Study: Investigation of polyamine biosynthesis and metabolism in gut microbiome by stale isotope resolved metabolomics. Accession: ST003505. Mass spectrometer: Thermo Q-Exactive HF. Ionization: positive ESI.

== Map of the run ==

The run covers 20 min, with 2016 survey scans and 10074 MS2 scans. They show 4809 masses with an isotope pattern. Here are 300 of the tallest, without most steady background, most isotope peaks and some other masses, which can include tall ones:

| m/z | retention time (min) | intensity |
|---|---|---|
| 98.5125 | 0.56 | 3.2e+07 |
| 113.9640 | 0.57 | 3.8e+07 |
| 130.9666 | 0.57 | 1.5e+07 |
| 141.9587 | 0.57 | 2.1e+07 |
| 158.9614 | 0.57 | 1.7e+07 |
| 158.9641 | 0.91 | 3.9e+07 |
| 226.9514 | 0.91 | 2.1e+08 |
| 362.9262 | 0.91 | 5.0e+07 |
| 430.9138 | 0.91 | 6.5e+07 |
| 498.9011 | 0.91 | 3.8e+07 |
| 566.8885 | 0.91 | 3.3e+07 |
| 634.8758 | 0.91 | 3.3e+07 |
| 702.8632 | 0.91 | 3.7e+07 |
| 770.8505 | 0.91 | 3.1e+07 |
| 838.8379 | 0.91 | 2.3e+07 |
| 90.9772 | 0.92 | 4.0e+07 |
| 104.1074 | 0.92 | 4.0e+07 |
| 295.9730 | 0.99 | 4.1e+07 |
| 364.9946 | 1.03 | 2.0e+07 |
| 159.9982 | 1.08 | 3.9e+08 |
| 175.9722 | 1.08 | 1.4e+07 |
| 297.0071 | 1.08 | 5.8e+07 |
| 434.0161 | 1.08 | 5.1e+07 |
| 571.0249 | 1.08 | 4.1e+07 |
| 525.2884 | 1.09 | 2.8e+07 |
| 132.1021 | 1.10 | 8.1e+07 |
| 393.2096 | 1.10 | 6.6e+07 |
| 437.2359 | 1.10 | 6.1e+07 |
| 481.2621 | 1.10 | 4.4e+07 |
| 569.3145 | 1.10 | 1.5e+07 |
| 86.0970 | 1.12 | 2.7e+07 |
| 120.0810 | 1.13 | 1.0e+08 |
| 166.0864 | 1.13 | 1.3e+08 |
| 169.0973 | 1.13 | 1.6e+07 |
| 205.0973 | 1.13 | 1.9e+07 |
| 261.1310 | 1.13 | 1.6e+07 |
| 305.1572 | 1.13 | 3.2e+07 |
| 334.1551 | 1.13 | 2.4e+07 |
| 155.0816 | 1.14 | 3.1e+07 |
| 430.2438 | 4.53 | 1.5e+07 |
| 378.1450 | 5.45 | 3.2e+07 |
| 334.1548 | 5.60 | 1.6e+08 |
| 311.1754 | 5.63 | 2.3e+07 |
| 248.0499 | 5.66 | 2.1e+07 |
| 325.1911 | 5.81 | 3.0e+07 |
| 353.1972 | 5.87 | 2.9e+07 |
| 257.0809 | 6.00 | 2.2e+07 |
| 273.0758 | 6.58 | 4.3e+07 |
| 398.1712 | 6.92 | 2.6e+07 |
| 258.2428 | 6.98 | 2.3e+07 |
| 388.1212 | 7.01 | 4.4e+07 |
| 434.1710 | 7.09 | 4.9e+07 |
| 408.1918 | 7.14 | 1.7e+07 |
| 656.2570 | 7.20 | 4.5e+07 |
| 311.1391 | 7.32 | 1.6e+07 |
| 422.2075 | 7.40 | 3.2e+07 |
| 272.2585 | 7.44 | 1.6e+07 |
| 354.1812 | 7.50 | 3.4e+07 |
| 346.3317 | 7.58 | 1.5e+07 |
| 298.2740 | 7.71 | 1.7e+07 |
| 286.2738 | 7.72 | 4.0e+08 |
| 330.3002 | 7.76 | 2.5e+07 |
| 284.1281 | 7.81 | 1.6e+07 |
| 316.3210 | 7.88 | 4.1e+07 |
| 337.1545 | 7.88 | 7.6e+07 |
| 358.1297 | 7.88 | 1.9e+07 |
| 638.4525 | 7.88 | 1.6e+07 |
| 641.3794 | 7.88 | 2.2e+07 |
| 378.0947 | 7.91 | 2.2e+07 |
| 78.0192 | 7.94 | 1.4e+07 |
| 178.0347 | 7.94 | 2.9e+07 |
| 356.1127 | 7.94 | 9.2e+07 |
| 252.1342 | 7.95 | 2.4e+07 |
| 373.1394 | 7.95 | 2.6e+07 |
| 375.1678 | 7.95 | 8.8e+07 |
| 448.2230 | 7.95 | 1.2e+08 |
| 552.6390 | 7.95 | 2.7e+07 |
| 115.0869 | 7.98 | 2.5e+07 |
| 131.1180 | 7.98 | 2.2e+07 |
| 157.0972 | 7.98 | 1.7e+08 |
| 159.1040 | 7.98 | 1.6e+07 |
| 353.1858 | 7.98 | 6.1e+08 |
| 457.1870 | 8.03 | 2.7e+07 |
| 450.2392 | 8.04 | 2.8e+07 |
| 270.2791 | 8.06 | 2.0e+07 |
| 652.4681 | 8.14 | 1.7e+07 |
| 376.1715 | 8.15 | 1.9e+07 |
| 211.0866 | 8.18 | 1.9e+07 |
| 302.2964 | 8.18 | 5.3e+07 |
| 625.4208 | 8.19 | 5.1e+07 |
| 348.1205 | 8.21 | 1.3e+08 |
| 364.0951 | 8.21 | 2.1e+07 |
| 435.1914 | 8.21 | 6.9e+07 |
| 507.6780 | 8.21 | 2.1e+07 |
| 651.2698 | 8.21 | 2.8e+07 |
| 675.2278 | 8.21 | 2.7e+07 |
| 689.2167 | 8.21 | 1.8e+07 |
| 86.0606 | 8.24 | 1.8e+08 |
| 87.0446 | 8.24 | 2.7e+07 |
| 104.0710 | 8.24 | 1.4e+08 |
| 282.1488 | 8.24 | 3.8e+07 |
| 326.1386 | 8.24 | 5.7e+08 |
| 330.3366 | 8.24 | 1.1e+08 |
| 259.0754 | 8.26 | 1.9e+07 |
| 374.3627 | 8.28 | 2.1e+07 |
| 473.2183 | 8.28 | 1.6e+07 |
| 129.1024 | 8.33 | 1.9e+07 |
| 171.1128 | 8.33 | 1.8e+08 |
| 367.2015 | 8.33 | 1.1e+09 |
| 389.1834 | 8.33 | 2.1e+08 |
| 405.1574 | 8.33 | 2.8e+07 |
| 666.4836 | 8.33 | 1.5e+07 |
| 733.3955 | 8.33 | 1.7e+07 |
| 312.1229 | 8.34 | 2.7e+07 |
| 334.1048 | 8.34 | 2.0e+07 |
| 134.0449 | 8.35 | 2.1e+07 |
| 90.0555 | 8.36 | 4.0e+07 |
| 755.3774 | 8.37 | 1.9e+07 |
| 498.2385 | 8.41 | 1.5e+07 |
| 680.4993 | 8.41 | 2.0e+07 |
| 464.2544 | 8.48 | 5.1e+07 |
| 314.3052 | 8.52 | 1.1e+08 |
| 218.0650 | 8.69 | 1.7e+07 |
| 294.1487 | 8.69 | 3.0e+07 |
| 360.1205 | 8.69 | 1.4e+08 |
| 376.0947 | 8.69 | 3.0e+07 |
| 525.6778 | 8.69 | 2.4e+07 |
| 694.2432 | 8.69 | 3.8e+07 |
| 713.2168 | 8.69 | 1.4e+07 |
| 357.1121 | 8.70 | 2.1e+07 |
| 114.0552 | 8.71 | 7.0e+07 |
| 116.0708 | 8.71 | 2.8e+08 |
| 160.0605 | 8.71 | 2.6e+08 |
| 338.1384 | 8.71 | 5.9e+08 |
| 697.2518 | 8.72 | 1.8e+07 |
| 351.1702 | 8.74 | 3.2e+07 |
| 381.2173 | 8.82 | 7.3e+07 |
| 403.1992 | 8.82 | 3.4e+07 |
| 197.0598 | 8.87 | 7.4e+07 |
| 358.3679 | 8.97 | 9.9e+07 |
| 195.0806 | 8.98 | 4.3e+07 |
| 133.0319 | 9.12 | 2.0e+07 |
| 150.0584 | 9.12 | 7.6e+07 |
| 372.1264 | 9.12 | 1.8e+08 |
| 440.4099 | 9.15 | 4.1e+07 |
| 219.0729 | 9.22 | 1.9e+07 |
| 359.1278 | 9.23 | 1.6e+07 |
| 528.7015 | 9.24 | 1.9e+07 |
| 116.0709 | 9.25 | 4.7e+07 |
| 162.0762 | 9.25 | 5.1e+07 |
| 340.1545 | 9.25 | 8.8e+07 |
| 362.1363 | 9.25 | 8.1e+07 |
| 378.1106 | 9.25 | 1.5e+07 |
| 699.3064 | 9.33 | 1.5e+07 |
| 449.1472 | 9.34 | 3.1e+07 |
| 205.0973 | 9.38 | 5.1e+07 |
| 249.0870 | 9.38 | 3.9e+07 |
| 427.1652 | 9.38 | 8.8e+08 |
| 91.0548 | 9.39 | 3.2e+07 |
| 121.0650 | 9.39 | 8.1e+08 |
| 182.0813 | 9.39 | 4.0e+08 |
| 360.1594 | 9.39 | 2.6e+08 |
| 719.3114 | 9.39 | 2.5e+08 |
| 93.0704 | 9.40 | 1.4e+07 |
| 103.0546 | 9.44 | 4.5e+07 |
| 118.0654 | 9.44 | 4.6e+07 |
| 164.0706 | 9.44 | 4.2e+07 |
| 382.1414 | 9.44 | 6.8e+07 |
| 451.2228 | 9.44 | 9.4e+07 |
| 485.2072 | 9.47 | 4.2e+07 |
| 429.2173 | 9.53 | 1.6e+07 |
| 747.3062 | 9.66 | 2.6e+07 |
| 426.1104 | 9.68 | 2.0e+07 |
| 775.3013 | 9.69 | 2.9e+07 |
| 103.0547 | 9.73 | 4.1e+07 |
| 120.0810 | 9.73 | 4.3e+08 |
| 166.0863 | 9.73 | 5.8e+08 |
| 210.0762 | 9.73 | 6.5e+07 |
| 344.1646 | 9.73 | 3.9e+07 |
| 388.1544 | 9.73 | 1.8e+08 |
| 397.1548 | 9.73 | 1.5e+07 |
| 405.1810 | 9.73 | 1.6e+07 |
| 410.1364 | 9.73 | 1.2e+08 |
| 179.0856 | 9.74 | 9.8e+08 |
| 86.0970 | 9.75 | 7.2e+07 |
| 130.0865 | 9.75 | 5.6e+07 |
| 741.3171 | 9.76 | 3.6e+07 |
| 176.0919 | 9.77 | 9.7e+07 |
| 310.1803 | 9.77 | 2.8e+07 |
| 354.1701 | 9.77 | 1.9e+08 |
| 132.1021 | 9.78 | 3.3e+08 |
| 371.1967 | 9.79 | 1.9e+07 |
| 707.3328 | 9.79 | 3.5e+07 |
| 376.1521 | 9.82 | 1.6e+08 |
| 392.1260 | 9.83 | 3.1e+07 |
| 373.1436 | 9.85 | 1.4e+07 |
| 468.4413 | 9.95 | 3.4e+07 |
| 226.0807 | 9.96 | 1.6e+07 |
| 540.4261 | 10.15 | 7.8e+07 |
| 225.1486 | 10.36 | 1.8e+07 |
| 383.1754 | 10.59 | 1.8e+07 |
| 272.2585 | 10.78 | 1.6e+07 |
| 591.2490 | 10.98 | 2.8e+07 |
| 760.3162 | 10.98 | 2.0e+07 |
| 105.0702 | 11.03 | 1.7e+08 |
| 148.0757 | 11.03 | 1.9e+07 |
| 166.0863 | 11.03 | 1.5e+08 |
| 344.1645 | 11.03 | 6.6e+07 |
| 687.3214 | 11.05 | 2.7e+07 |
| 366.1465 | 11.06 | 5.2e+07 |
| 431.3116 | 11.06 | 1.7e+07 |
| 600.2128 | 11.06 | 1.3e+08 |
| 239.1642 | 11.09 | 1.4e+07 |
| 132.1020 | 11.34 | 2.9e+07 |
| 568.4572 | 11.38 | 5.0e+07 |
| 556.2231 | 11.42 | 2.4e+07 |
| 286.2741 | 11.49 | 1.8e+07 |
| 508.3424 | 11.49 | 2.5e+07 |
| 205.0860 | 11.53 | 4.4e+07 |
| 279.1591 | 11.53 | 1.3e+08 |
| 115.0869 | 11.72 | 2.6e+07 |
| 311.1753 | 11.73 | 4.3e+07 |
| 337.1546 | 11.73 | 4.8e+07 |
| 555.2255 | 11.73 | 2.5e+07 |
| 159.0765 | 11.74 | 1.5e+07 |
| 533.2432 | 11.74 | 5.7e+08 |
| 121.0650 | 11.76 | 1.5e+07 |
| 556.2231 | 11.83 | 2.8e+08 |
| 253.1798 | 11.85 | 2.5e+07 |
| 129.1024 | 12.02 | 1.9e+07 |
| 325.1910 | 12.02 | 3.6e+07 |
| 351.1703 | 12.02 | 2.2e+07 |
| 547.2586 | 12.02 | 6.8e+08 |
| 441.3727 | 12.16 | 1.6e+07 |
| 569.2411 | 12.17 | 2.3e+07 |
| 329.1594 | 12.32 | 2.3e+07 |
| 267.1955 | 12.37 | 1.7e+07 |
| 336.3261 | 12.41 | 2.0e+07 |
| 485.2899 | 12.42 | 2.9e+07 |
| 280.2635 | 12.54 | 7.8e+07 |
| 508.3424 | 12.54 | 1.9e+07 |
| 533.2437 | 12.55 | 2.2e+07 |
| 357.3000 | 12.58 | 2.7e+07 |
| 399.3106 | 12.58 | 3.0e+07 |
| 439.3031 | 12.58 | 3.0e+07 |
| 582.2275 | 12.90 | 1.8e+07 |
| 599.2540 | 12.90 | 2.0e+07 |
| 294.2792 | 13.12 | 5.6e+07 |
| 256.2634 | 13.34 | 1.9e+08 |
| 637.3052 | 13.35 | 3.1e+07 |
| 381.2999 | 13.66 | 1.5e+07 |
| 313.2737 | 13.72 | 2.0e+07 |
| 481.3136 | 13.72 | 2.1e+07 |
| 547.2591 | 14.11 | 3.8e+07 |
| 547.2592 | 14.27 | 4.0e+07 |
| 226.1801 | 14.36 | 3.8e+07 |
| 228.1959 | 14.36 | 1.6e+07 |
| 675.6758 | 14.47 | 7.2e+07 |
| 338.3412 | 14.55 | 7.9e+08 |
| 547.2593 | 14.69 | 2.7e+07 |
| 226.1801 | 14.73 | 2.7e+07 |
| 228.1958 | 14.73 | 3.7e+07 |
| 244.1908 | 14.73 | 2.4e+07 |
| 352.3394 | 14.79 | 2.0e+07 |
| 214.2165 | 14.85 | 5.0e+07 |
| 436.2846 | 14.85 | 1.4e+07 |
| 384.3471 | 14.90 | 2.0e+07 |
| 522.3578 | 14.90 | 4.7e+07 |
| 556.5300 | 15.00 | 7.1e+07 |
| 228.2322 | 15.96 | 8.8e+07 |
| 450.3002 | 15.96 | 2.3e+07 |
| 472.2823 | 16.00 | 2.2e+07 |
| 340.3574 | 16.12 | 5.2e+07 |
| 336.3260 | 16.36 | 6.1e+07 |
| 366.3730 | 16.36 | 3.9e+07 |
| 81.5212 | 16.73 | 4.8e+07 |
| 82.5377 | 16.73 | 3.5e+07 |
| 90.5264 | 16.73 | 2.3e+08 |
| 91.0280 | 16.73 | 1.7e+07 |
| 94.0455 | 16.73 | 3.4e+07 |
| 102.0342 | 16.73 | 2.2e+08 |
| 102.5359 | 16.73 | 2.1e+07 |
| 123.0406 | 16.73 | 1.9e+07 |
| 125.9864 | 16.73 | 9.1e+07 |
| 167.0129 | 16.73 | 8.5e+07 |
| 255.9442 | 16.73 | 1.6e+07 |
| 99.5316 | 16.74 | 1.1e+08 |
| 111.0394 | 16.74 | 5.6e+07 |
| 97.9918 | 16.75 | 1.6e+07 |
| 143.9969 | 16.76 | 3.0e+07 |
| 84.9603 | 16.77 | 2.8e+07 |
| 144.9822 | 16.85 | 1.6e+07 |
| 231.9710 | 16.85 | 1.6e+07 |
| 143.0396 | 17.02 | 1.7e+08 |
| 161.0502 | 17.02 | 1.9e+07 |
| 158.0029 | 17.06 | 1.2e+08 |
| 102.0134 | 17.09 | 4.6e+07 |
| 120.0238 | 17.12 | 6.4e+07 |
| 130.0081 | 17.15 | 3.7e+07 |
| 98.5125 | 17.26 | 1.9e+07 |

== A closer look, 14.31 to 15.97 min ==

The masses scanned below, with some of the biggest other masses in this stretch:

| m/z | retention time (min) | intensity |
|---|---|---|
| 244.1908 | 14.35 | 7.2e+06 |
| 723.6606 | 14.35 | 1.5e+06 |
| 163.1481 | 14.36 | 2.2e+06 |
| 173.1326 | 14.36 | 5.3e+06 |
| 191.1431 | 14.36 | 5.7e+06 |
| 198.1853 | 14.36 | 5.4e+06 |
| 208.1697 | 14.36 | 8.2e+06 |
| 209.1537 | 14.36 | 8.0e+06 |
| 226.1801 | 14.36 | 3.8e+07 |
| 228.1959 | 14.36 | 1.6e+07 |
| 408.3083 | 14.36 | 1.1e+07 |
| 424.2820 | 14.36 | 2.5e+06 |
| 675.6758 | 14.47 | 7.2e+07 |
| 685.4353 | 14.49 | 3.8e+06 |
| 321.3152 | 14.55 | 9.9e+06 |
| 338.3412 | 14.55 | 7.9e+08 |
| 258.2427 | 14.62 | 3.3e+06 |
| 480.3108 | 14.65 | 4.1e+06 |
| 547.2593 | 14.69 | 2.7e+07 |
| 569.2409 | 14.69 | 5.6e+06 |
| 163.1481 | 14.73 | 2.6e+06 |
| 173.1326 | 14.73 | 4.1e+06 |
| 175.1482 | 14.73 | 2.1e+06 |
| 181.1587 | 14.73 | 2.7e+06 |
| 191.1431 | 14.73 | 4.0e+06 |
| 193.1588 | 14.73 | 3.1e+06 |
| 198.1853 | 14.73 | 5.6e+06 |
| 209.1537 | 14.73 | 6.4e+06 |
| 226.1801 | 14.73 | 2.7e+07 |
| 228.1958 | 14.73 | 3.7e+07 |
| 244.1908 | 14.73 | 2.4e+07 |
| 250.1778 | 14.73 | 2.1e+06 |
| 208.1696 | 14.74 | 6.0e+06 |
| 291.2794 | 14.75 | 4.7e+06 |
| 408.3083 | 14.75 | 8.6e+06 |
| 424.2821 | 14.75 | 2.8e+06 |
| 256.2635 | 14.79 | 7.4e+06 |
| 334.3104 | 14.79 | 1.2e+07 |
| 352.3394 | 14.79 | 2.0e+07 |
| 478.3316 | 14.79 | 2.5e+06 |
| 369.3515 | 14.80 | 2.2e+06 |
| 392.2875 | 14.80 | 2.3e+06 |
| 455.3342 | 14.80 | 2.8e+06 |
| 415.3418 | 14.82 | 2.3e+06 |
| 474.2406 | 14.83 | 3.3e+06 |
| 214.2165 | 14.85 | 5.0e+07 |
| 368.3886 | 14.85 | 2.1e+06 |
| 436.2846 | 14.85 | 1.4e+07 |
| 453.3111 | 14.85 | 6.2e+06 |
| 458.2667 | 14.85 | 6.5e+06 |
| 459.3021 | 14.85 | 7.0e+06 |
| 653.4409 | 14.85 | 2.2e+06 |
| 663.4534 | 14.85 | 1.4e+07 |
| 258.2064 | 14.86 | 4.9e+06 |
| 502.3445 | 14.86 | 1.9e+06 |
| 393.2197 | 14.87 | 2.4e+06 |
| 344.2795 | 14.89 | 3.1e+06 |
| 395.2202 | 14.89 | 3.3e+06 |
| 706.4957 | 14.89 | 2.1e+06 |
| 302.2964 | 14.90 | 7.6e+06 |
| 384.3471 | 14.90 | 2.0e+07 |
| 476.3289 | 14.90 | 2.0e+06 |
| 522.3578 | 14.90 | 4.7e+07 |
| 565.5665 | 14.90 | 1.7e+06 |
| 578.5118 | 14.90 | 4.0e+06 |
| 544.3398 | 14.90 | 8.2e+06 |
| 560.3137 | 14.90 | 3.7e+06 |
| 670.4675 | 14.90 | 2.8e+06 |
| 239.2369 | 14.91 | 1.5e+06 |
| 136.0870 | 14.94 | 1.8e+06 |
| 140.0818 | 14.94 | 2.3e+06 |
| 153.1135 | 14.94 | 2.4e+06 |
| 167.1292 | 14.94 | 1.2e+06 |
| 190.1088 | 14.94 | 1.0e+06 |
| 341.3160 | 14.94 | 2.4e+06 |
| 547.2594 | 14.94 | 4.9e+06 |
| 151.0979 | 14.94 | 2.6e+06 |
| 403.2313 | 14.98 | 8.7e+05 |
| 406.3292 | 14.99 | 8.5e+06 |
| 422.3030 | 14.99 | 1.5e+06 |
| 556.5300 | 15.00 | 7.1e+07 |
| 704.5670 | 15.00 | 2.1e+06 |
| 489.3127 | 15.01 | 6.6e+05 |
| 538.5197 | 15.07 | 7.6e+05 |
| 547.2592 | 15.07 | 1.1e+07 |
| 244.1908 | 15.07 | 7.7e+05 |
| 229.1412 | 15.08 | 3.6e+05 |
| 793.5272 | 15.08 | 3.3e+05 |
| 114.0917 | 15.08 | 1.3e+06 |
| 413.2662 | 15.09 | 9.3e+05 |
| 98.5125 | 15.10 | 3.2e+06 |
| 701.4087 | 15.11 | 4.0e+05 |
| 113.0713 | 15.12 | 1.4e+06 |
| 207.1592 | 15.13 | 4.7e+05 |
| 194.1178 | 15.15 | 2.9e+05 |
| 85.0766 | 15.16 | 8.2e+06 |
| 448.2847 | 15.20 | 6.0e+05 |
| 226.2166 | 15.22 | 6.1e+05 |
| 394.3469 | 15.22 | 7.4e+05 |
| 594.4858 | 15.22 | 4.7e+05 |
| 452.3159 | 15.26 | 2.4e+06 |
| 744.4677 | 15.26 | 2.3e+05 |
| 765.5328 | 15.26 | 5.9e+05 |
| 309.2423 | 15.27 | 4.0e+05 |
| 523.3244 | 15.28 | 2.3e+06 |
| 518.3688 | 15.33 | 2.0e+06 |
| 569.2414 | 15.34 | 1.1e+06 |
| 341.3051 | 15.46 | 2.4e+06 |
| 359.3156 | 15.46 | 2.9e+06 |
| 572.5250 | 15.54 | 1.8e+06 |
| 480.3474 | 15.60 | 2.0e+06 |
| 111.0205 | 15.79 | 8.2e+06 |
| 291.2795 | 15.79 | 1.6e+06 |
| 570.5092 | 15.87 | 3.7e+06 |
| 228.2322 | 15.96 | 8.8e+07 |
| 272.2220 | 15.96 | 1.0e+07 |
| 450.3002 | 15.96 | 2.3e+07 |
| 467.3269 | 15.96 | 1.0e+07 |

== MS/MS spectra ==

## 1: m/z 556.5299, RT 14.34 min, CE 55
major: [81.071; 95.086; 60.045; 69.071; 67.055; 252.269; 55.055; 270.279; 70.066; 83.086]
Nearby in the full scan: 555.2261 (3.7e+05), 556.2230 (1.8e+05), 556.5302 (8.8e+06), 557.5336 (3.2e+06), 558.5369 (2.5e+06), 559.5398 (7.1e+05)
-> Peaks explained: 95.086 C7H11+, 81.071 C6H9+, 69.071 C5H9+, 60.045 C2H6NO+. Ion C34H70NO4+, likely [M+H]+ of C34H69NO4; structure open. Confidence 0.97.

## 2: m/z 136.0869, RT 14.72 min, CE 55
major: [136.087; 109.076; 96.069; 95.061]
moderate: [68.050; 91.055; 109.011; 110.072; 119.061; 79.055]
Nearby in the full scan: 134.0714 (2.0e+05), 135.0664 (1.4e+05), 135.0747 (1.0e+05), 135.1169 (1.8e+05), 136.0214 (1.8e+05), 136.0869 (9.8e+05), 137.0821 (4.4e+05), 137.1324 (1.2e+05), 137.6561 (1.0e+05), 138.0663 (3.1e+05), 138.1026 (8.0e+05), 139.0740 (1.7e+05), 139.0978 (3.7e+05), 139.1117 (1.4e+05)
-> Assigned product ions: 119.061 C7H7N2+, 110.072 C5H8N3+, 109.076 C6H9N2+, 95.061 C5H7N2+, 79.055 C6H7+, 68.050 C4H6N+. The ion is C7H10N3+. Confidence 1.00.

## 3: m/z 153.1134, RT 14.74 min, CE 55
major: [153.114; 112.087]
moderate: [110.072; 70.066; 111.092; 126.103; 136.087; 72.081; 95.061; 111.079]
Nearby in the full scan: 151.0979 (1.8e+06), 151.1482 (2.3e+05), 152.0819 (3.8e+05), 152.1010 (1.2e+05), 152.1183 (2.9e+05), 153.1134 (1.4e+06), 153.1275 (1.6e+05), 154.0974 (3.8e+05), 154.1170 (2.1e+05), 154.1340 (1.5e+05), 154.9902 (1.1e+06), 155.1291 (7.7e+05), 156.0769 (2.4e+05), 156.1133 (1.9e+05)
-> Assigned ions: 112.087 C5H10N3+, 110.072 C5H8N3+, 70.066 C4H8N+. The ion is C7H13N4+. Confidence 0.99.

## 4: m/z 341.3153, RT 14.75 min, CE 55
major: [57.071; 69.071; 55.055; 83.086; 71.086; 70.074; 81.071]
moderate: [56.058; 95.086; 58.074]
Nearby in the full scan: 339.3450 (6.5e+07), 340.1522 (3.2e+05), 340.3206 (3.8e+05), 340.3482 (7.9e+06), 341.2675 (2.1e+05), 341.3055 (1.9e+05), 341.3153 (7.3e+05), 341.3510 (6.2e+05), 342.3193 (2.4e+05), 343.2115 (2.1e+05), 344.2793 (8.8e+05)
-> By mass alone: 95.086 C7H11+, 83.086 C6H11+, 81.071 C6H9+, 71.086 C5H11+, 69.071 C5H9+. No confident formula. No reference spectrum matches. The spectrum may be mixed.

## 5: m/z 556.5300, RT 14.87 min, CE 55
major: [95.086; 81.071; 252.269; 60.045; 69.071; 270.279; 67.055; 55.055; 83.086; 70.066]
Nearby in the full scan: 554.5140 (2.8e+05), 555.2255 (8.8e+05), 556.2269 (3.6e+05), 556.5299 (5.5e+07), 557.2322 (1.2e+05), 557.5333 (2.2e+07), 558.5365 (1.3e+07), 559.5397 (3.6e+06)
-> Fragment formulas: 95.086 C7H11+, 81.071 C6H9+, 69.071 C5H9+, 67.055 C5H7+, 60.045 C2H6NO+, 55.055 C4H7+. Ion C34H70NO4+, likely [M+H]+ of C34H69NO4; structure open. Confidence 0.97.

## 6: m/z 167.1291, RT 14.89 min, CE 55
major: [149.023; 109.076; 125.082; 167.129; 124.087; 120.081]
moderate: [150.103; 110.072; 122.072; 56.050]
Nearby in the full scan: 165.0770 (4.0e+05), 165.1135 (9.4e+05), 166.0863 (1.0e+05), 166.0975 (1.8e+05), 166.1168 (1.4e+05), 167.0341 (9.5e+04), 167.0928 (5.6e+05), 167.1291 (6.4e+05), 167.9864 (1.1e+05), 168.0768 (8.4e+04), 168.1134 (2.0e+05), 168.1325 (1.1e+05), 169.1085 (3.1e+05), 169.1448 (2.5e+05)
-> Neutral losses: NH3 to 150.103, C3H6 to 125.082, C2H7N to 122.072. Fragment formulas: 125.082 C5H9N4+, 109.076 C6H9N2+. Tentative composition C8H15N4+. Confidence 0.76. The spectrum may be mixed.

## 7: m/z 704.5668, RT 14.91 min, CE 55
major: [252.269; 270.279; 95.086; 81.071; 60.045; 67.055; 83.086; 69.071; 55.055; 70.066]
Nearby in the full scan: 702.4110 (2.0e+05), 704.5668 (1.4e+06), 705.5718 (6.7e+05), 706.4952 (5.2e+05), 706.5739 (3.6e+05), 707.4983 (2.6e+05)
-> By mass alone: 95.086 C7H11+, 83.086 C6H11+, 81.071 C6H9+, 67.055 C5H7+, 60.045 C2H6NO+. No confident formula. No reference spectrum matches.

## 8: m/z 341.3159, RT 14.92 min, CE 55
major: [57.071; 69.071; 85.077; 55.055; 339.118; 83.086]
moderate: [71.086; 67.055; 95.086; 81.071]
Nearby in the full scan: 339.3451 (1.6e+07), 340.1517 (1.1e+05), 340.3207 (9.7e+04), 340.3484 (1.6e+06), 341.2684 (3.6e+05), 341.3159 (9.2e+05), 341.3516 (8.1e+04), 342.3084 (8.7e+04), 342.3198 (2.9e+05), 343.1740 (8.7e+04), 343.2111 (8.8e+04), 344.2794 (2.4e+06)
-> Tentative composition C20H41N2O2+. The call may need more than this one scan. Confidence 0.61.

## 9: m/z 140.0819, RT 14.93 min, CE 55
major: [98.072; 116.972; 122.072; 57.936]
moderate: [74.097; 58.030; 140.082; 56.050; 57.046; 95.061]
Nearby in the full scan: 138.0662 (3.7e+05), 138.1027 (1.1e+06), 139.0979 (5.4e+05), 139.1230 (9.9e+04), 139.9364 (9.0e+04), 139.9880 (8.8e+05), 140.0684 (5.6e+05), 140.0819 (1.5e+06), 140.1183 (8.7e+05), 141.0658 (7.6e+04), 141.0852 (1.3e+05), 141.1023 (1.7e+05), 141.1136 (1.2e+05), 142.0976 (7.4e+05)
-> Assigned ions: 122.072 C6H8N3+, 98.072 C4H8N3+, 58.030 C2H4NO+, 56.050 C3H6N+. Ion C6H10N3O+, likely [M+H]+ of C6H9N3O; structure open. Confidence 0.97. Likely class: Organonitrogen compounds.

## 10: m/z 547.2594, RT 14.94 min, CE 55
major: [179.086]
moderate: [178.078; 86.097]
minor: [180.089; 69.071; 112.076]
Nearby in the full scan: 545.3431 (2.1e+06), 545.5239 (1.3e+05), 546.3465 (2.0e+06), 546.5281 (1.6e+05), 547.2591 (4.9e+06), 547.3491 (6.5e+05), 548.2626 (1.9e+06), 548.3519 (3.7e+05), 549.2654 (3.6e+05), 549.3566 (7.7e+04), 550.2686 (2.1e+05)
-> Assigned ions: 179.086 C14H11+, 86.097 C5H12N+. Tentative composition C35H35N2O4+. Confidence 0.87.

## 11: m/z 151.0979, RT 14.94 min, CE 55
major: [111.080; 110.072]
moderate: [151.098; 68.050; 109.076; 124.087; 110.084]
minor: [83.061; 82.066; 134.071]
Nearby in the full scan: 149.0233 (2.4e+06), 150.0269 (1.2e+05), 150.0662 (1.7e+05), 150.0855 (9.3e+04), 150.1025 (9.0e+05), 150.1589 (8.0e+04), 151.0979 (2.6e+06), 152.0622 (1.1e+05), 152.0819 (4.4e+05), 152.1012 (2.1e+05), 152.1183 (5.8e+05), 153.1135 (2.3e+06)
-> Assigned ions: 124.087 C6H10N3+, 110.072 C5H8N3+, 109.076 C6H9N2+, 83.061 C4H7N2+, 82.066 C5H8N+, 68.050 C4H6N+. The ion is C7H11N4+. Confidence 0.99.

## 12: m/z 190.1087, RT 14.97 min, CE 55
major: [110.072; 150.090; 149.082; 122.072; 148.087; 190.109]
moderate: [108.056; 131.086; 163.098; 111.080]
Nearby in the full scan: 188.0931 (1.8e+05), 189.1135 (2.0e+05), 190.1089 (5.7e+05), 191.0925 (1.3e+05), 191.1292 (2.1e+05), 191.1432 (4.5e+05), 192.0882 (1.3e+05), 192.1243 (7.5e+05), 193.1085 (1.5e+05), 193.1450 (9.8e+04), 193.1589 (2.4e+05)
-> Fragment formulas: 149.082 C7H9N4+, 110.072 C5H8N3+. The ion is C9H12N5+. Confidence 0.97.

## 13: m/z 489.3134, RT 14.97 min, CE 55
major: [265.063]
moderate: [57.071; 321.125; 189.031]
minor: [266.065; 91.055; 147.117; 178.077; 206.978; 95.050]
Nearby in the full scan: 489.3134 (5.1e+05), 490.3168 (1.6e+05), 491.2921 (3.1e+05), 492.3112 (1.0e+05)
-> Assigned product ions: 189.031 C7H10O4P+, 91.055 C7H7+, 57.071 C4H9+. The ion is C29H46O4P+.

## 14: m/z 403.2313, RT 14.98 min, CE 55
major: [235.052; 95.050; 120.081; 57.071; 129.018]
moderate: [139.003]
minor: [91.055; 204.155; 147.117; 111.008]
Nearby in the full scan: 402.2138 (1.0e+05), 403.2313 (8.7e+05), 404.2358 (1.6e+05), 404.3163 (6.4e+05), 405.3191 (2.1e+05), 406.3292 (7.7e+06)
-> By mass alone: 120.081 C8H10N+, 111.008 C5H3O3+, 95.050 C6H7O+, 91.055 C7H7+. No confident formula. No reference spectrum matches.

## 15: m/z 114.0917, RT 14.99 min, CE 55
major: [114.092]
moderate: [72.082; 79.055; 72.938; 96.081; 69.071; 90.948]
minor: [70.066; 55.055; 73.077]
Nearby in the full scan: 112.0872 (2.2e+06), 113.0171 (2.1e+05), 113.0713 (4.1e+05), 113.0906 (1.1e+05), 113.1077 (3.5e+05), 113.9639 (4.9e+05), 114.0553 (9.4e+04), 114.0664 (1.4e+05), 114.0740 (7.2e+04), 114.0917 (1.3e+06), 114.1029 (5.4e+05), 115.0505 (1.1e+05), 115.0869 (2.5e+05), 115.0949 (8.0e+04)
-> Neutral losses: H2O to 96.081, H2O + NH3 to 79.055, C2H2O to 72.082, CH3NO to 69.071. Peaks explained: 79.055 C6H7+, 72.082 C4H10N+. Tentatively Caprolactam, OC1=NCCCCC1 (C6H11NO, [M+H]+). Confidence 0.62. The spectrum may be mixed.
Chance of each structure for C6H11NO [M+H]+: Caprolactam, OC1=NCCCCC1 0.62; something else 0.38

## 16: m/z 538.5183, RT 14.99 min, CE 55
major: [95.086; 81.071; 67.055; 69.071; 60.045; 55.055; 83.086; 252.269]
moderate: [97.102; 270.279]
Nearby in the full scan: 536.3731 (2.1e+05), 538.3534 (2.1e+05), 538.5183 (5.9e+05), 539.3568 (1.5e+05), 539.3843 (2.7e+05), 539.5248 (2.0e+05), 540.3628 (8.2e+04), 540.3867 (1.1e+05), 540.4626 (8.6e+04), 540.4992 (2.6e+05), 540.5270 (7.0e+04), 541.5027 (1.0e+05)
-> This mass peaks at the same time as that of scan 1, and the two masses fit one molecule, C34H69NO4, as [M+H]+ there and [M+H-H2O]+ here. From this scan alone: Tentative formulas, best first: C34H68NO3+ 0.50. Top candidate: [M+H]+ of C34H67NO3. Assuming C34H68NO3+: assigned product ions: 95.086 C7H11+, 81.071 C6H9+, 69.071 C5H9+, 67.055 C5H7+. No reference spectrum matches.

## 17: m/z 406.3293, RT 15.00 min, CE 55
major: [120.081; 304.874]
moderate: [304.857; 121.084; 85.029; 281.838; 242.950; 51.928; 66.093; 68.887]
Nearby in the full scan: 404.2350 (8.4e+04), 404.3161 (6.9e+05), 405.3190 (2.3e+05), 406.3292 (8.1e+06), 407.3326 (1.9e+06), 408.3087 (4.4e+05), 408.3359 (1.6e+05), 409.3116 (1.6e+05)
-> Tentative composition C23H45NNaO3+. This ion alone may not settle the call. Much of the strong signal is not assigned to this ion.

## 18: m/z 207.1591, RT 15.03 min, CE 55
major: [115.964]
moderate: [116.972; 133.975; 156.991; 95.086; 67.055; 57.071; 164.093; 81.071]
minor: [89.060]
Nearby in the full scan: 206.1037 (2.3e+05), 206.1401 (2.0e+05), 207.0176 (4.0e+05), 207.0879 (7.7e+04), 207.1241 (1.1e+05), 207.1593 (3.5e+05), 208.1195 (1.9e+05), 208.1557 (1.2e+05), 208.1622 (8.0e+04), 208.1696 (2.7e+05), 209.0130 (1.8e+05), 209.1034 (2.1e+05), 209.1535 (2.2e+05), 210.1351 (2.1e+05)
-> Tentative composition C10H23O4+. The call may need more than this one scan. Much of the strong signal is not assigned to this ion. The spectrum may be mixed.

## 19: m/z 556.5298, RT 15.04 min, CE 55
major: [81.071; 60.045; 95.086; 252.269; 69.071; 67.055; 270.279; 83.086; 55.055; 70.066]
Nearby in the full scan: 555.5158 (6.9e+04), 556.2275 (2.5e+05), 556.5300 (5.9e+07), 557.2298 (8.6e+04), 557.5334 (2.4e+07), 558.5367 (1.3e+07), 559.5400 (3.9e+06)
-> Assigned ions: 95.086 C7H11+, 81.071 C6H9+, 69.071 C5H9+, 60.045 C2H6NO+. Ion C34H70NO4+, likely [M+H]+ of C34H69NO4; structure open. Confidence 0.97.

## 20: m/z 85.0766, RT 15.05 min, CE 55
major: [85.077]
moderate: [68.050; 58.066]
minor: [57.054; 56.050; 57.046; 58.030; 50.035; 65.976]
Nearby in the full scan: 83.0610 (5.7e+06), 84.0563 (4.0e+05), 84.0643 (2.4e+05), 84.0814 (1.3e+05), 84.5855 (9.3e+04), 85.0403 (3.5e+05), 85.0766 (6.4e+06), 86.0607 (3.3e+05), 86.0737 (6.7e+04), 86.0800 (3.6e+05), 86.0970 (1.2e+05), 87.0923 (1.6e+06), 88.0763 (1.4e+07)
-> Neutral losses: NH3 to 68.050, HCN to 58.066, C2H4 to 57.046. Assigned product ions: 68.050 C4H6N+, 58.066 C3H8N+, 57.046 C2H5N2+, 56.050 C3H6N+. Ion C4H9N2+, likely [M+H]+ of C4H8N2; structure open. Confidence 0.84.

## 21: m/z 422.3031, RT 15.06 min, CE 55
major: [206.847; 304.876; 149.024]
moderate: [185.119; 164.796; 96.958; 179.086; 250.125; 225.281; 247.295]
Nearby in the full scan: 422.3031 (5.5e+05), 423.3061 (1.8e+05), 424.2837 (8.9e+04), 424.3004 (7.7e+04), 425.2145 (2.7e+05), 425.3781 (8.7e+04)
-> The ion is C23H45KNO3+. This ion alone may not settle the call. Much of the strong signal is not assigned to this ion.

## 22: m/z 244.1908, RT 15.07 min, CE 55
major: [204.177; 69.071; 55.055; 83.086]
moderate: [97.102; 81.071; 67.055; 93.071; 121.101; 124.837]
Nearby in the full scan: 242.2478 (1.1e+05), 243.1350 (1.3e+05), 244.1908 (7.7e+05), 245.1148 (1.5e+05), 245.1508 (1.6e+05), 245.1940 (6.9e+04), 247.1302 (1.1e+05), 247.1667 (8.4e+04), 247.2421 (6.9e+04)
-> Fragment formulas: 69.071 C5H9+, 55.055 C4H7+. The ion is C13H26NO3+. Confidence 0.94.

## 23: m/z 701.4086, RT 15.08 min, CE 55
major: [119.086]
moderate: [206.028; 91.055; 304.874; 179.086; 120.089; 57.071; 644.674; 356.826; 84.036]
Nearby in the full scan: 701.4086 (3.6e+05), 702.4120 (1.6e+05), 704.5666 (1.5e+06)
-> By mass alone: 119.086 C9H11+, 91.055 C7H7+. No confident formula. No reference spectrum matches.

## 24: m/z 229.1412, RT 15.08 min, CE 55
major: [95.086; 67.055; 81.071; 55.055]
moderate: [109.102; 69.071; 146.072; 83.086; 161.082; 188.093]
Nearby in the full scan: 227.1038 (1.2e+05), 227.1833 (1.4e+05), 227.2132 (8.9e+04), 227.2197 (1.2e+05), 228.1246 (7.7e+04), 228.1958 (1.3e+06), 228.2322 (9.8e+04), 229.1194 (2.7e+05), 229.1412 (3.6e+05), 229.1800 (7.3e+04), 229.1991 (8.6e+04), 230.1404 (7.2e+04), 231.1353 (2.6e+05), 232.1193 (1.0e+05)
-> Fragment formulas: 95.086 C7H11+, 67.055 C5H7+. Tentative composition C10H22NaO4+. Confidence 0.51. The spectrum may be mixed.

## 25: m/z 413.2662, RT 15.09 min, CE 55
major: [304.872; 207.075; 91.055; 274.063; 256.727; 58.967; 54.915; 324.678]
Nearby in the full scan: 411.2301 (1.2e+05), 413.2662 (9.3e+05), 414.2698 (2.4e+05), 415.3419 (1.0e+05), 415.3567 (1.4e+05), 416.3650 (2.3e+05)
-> Tentative composition C24H38NaO4+. This scan alone may not settle the call. Much of the strong signal is not assigned to this ion.

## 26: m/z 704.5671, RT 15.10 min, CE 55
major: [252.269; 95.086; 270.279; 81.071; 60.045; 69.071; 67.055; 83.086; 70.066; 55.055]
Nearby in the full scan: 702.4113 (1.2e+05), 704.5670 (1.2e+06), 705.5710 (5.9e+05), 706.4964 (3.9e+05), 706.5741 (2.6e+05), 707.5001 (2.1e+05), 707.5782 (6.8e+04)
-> By mass alone: 95.086 C7H11+, 83.086 C6H11+, 81.071 C6H9+, 69.071 C5H9+, 67.055 C5H7+. No confident formula. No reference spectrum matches.

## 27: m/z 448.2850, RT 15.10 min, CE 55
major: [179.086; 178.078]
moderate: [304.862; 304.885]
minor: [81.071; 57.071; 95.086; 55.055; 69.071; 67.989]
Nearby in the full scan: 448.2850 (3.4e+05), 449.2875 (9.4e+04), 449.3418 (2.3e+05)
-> Tentative composition C29H38NO3+. Confidence 0.83.

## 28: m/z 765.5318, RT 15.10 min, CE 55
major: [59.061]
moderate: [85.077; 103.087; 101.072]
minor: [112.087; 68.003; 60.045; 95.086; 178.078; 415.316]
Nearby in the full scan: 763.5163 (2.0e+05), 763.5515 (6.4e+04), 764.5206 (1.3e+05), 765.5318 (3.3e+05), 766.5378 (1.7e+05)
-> By mass alone: 112.087 C5H10N3+, 103.087 C4H11N2O+, 101.072 C4H9N2O+, 85.077 C4H9N2+. No confident formula. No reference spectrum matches.

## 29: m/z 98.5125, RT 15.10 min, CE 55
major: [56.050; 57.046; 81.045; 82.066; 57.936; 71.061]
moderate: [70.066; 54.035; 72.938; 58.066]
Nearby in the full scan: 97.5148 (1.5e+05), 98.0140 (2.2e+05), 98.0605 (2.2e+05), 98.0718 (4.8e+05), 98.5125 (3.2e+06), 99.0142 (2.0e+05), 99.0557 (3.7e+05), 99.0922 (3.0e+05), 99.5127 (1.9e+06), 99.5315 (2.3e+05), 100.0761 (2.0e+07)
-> No confident formula. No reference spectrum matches.

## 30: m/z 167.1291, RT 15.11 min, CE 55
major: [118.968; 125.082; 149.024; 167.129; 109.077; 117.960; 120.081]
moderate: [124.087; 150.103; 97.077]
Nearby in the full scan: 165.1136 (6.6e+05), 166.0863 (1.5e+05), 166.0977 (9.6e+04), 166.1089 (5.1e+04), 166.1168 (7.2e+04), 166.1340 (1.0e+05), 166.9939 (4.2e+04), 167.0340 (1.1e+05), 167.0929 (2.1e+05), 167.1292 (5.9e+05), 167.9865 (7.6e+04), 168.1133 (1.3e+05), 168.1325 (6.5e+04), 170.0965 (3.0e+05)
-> Neutral losses: NH3 to 150.103, C3H6 to 125.082. Peaks explained: 125.082 C5H9N4+, 124.087 C6H10N3+, 109.077 C6H9N2+. Tentative composition C8H15N4+. Confidence 0.81.

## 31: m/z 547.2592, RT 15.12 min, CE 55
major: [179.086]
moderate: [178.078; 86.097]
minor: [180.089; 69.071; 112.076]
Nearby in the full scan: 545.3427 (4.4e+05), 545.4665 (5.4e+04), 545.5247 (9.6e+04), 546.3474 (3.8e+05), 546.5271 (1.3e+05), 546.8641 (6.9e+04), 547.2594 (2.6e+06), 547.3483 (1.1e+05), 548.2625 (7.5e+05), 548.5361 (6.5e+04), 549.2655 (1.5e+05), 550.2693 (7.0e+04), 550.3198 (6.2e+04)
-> Fragment formulas: 179.086 C14H11+, 86.097 C5H12N+, 69.071 C5H9+. Tentative composition C35H35N2O4+. Confidence 0.87.

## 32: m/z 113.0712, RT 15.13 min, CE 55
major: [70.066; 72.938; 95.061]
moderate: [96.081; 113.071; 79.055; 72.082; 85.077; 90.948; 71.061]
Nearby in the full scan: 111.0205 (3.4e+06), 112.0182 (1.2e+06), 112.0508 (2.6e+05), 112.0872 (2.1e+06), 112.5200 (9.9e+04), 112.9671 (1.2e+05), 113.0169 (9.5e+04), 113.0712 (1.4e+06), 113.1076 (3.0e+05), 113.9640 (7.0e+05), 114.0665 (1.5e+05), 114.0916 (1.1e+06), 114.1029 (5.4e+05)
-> Neutral losses: H2O to 95.061, CO to 85.077, C2H2O to 71.061, HNCO to 70.066. Peaks explained: 95.061 C5H7N2+, 85.077 C4H9N2+, 71.061 C3H7N2+, 70.066 C4H8N+. Tentative composition C5H9N2O+. Confidence 0.80.

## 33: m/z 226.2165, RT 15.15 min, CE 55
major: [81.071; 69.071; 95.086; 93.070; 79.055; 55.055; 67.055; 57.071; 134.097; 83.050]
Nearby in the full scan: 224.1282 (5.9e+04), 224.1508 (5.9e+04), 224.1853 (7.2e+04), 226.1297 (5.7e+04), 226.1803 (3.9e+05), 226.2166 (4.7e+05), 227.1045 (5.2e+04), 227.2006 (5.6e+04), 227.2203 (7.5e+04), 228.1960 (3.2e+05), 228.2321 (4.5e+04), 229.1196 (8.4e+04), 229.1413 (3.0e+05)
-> Peaks explained: 95.086 C7H11+, 81.071 C6H9+, 69.071 C5H9+. Ion C14H28NO+, likely [M+H]+ of C14H27NO; structure open. Confidence 0.74.

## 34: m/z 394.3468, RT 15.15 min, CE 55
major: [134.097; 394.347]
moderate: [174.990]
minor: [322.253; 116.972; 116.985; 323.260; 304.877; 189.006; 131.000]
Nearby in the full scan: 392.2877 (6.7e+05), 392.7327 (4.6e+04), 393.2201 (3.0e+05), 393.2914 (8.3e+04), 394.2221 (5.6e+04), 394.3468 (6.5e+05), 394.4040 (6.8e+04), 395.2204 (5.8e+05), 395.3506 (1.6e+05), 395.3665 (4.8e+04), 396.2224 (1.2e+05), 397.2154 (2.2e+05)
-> Tentatively DODPA, CC(C)(C)CC(C)(C)c1ccc(Nc2ccc(C(C)(C)CC(C)(C)C)cc2)cc1 (C28H43N, [M+H]+). Confidence 0.53. Likely class: Benzene and substituted derivatives. This scan alone may not settle the call.
Chance of each structure for C28H43N [M+H]+: DODPA, CC(C)(C)CC(C)(C)c1ccc(Nc2ccc(C(C)(C)CC(C)(C)C)cc2)cc1 0.53; CCCCCC(C)(C)c1ccc(Nc2ccc(C(C)(C)CCCCC)cc2)cc1 0.04; something else 0.43

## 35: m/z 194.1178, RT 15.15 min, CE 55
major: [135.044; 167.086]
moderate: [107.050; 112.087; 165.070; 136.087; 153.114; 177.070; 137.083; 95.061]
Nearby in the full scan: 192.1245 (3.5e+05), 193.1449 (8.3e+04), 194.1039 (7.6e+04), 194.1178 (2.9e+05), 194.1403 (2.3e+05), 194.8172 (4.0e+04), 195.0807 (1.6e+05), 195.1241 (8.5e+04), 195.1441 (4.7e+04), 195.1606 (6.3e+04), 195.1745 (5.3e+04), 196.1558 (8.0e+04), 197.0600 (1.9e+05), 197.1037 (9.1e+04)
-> Neutral losses: C3H9N to 135.044. Assigned ions: 135.044 C8H7O2+, 107.050 C7H7O+. The ion is C11H16NO2+. The spectrum may be mixed.

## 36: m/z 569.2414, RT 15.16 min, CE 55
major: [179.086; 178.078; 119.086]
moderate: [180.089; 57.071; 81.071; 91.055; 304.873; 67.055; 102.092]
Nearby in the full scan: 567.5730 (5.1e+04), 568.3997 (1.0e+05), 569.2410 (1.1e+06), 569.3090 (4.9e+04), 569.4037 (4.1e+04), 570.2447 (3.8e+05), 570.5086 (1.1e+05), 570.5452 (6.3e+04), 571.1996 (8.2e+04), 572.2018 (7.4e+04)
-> Ion C35H34N2NaO4+, likely [M+Na]+ of C35H34N2O4; structure open. This ion alone may not settle the call. Confidence 0.81.

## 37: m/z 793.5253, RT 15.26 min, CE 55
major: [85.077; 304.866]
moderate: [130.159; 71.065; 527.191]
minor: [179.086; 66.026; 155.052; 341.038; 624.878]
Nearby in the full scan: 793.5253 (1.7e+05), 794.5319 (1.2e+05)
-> By mass alone: 85.077 C4H9N2+. No confident formula. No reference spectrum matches.

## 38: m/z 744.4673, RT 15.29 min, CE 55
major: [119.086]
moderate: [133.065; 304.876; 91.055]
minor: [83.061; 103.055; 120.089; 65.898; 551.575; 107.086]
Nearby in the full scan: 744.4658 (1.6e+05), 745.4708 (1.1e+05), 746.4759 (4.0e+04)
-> By mass alone: 133.065 C9H9O+, 119.086 C9H11+, 91.055 C7H7+, 83.061 C4H7N2+. No confident formula. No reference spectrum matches.

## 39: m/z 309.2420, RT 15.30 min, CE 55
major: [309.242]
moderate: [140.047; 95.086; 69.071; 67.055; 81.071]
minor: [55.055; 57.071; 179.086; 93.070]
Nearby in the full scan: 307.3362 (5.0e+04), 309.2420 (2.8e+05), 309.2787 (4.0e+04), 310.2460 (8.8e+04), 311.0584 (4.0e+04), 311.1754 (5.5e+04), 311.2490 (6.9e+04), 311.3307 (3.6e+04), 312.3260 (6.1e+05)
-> Ion C19H33O3+, likely [M+H]+ of C19H32O3; structure open. This scan alone may not settle the call. Confidence 0.90.
Chance of each structure for C19H32O3 [M+H]+: CCCCCCCCCCCCCc1cc(OC)cc(=O)o1 (in silico) 0.12; CCCCCCCCCCCCCc1oc(=O)cc(O)c1C (in silico) 0.05; Chaetomellic Acid A Anhydride, CCCCCCCCCCCCCCC1=C(C)C(=O)OC1=O 0.03; something else 0.80

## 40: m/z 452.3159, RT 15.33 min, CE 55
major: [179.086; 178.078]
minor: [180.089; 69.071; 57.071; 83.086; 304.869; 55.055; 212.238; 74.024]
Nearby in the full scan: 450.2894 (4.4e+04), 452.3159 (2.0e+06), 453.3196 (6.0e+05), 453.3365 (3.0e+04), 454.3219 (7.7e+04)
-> Assigned ions: 179.086 C14H11+, 69.071 C5H9+. The ion is C29H42NO3+. Confidence 0.94. Likely class: Fluorenes.

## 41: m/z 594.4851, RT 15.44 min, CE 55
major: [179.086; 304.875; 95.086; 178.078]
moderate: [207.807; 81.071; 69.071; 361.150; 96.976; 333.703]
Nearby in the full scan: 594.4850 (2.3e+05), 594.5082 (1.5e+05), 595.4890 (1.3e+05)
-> Tentative composition C34H69KNO4+. This ion alone may not settle the call. Much of the strong signal is not assigned to this ion.

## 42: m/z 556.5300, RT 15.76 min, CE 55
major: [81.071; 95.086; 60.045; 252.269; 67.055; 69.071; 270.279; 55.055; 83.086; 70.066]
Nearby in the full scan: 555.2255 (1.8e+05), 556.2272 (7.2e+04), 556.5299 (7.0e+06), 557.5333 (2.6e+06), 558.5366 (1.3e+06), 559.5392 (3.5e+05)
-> Assigned product ions: 95.086 C7H11+, 81.071 C6H9+. Ion C34H70NO4+, likely [M+H]+ of C34H69NO4; structure open. Confidence 0.97.

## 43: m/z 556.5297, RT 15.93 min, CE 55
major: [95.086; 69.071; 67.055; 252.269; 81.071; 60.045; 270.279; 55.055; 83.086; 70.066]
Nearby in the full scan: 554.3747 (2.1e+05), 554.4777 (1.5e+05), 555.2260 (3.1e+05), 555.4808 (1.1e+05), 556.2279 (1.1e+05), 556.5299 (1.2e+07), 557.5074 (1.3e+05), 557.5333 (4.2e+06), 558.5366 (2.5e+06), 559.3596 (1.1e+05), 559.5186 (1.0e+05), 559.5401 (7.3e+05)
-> Fragment formulas: 95.086 C7H11+, 81.071 C6H9+, 69.071 C5H9+, 67.055 C5H7+. Ion C34H70NO4+, likely [M+H]+ of C34H69NO4; structure open. Confidence 0.97.

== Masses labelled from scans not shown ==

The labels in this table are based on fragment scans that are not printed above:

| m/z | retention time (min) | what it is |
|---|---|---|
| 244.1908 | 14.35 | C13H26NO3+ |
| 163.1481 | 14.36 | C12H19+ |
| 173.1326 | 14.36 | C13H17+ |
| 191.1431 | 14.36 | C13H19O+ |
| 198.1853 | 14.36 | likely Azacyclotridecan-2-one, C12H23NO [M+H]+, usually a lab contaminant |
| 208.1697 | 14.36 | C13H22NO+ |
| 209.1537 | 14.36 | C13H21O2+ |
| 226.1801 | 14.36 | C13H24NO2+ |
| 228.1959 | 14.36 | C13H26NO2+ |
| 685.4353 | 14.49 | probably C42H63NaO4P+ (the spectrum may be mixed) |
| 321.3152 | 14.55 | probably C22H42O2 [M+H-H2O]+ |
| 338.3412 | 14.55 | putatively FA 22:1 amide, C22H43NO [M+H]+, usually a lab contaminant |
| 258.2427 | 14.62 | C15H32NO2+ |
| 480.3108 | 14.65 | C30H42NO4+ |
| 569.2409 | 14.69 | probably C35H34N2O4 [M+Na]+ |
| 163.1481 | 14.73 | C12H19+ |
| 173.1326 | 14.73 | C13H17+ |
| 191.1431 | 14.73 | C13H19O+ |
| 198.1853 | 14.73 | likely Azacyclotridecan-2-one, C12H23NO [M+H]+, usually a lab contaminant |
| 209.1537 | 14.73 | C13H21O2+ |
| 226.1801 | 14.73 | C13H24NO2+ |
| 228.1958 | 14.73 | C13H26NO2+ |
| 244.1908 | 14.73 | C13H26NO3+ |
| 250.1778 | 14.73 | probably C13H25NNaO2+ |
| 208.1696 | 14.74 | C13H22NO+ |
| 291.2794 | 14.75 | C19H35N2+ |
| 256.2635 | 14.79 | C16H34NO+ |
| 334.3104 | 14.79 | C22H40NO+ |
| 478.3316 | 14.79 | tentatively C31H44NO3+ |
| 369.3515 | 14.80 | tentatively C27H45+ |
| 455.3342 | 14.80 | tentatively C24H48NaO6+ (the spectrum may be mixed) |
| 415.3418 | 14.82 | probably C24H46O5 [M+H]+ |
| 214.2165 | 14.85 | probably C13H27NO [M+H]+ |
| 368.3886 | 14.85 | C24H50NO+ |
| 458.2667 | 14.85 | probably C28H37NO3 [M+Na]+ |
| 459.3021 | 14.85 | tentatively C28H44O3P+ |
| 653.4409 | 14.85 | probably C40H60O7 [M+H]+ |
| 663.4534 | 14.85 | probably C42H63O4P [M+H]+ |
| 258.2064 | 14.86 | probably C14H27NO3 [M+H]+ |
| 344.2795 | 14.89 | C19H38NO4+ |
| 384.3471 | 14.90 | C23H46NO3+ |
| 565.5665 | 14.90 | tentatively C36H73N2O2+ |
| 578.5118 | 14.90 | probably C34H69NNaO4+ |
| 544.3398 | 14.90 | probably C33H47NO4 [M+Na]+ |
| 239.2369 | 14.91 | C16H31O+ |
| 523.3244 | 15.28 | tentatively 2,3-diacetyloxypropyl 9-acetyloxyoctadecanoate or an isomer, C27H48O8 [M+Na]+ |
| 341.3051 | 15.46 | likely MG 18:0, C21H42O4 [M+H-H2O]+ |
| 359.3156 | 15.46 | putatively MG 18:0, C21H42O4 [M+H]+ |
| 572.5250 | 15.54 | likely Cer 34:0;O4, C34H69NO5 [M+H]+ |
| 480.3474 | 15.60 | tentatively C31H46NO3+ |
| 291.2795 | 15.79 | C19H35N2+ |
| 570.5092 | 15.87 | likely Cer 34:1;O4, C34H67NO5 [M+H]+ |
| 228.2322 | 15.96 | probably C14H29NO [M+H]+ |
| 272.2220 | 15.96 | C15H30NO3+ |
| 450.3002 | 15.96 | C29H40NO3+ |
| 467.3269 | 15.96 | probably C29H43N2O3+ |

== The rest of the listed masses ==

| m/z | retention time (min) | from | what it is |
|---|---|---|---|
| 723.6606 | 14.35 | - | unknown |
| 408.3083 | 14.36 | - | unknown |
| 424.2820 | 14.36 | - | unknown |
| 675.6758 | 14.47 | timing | probably [2M+H]+ of the molecule that gives 338.3412 (putatively FA 22:1 amide), usually a lab contaminant |
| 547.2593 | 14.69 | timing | probably [M+H]+ of the molecule that gives 569.2409 (C35H34N2O4) |
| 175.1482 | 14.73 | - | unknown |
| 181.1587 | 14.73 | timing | probably [M+H-NH3]+ of the molecule that gives 198.1853 (likely Azacyclotridecan-2-one), usually a lab contaminant |
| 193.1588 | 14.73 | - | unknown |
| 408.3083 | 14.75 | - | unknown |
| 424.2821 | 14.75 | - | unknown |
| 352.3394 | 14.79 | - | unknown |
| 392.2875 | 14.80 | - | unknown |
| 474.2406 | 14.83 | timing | probably [M+K]+ of the molecule that gives 458.2667 (C28H37NO3) |
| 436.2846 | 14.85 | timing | probably [M+H]+ of the molecule that gives 458.2667 (C28H37NO3) |
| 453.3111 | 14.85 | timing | probably [M+NH4]+ of the molecule that gives 458.2667 (C28H37NO3) |
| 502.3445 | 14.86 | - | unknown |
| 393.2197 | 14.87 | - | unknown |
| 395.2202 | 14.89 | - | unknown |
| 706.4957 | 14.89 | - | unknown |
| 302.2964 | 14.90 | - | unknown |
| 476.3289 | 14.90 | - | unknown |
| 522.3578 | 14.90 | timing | probably [M+H]+ of the molecule that gives 544.3398 (C33H47NO4) |
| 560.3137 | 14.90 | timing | probably [M+K]+ of the molecule that gives 544.3398 (C33H47NO4) |
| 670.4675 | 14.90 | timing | probably [M+NH4]+ of the molecule that gives 653.4409 (C40H60O7) |
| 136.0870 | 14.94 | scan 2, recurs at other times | C7H10N3+ (perhaps background, or a peak's tail) |
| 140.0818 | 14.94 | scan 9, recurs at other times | probably C6H9N3O [M+H]+ (perhaps background, or a peak's tail) |
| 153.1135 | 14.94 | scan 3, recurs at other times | C7H13N4+ (perhaps background, or a peak's tail) |
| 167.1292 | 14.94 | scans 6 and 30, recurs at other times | tentatively C8H15N4+ (the spectrum may be mixed) (perhaps background, or a peak's tail) |
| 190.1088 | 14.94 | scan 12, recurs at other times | C9H12N5+ (perhaps background, or a peak's tail) |
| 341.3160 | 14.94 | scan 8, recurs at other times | tentatively C20H41N2O2+ (perhaps background, or a peak's tail) |
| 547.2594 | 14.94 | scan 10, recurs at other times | tentatively C35H35N2O4+ (perhaps background, or a peak's tail) |
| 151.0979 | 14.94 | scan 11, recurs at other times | C7H11N4+ (perhaps background, or a peak's tail) |
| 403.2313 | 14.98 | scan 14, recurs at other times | unknown (perhaps background, or a peak's tail) |
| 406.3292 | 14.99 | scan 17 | tentatively C23H45NNaO3+ (the spectrum may be mixed) |
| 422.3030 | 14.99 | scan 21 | probably C23H45KNO3+ (the spectrum may be mixed) |
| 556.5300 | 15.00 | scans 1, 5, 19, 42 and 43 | probably C34H69NO4 [M+H]+ |
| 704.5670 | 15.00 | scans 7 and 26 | unknown |
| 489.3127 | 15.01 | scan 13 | probably C29H46O4P+ |
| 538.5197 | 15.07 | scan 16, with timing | probably [M+H-H2O]+ of the molecule that gives 556.5300 (C34H69NO4) |
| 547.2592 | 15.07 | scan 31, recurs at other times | tentatively C35H35N2O4+ (perhaps background, or a peak's tail) |
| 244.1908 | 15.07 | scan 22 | C13H26NO3+ |
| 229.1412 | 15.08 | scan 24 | tentatively C10H22NaO4+ (the spectrum may be mixed) |
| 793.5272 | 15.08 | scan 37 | unknown |
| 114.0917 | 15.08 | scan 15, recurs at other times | tentatively Caprolactam, C6H11NO [M+H]+ (the spectrum may be mixed), usually a lab contaminant (perhaps background, or a peak's tail) |
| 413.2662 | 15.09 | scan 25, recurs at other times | tentatively C24H38NaO4+ (the spectrum may be mixed) (perhaps background, or a peak's tail) |
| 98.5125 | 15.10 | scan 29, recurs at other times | unknown (perhaps background, or a peak's tail) |
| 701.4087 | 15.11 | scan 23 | unknown |
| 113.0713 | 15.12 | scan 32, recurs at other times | tentatively C5H9N2O+ (perhaps background, or a peak's tail) |
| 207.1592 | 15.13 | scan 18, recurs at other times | tentatively C10H23O4+ (the spectrum may be mixed) (perhaps background, or a peak's tail) |
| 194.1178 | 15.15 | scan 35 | probably C11H16NO2+ (the spectrum may be mixed) |
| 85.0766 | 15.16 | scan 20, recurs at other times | probably C4H8N2 [M+H]+ (perhaps background, or a peak's tail) |
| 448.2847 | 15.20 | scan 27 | tentatively C29H38NO3+ |
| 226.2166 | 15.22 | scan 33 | probably C14H27NO [M+H]+ |
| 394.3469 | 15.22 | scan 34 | tentatively DODPA, C28H43N [M+H]+, usually a lab contaminant |
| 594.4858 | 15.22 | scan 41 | tentatively C34H69KNO4+ (the spectrum may be mixed) |
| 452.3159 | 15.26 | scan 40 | C29H42NO3+ |
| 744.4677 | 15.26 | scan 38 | unknown |
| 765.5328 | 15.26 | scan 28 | unknown |
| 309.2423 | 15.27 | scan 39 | probably C19H32O3 [M+H]+ |
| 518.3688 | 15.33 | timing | probably [M+NH4]+ of the molecule that gives 523.3244 (C27H48O8) |
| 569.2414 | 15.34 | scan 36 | probably C35H34N2O4 [M+Na]+ |
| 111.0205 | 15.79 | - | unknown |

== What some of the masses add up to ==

- At 14.55 min, 2 masses probably come from one molecule, putatively FA 22:1 amide (C22H43NO), usually a lab contaminant: 338.3412 [M+H]+ and 675.6758 [2M+H]+.
- At 14.69 min, 2 masses probably come from one molecule, C35H34N2O4: 569.2409 [M+Na]+ and 547.2593 [M+H]+.
- At 14.73 min, 2 masses probably come from one molecule, likely Azacyclotridecan-2-one (C12H23NO), usually a lab contaminant: 198.1853 [M+H]+ and 181.1587 [M+H-NH3]+.
- At 14.85 min, 4 masses probably come from one molecule, C28H37NO3: 458.2667 [M+Na]+, 436.2846 [M+H]+, 453.3111 [M+NH4]+ and 474.2406 [M+K]+.
- At 14.85 min, 2 masses probably come from one molecule, C40H60O7: 653.4409 [M+H]+ and 670.4675 [M+NH4]+.
- At 14.90 min, 3 masses probably come from one molecule, C33H47NO4: 544.3398 [M+Na]+, 522.3578 [M+H]+ and 560.3137 [M+K]+.
- At 15.00 min, 2 masses probably come from one molecule, C34H69NO4: 556.5300 [M+H]+ and 538.5197 [M+H-H2O]+.
- At 15.28 min, 2 masses probably come from one molecule, tentatively 2,3-diacetyloxypropyl 9-acetyloxyoctadecanoate or an isomer (C27H48O8): 523.3244 [M+Na]+ and 518.3688 [M+NH4]+.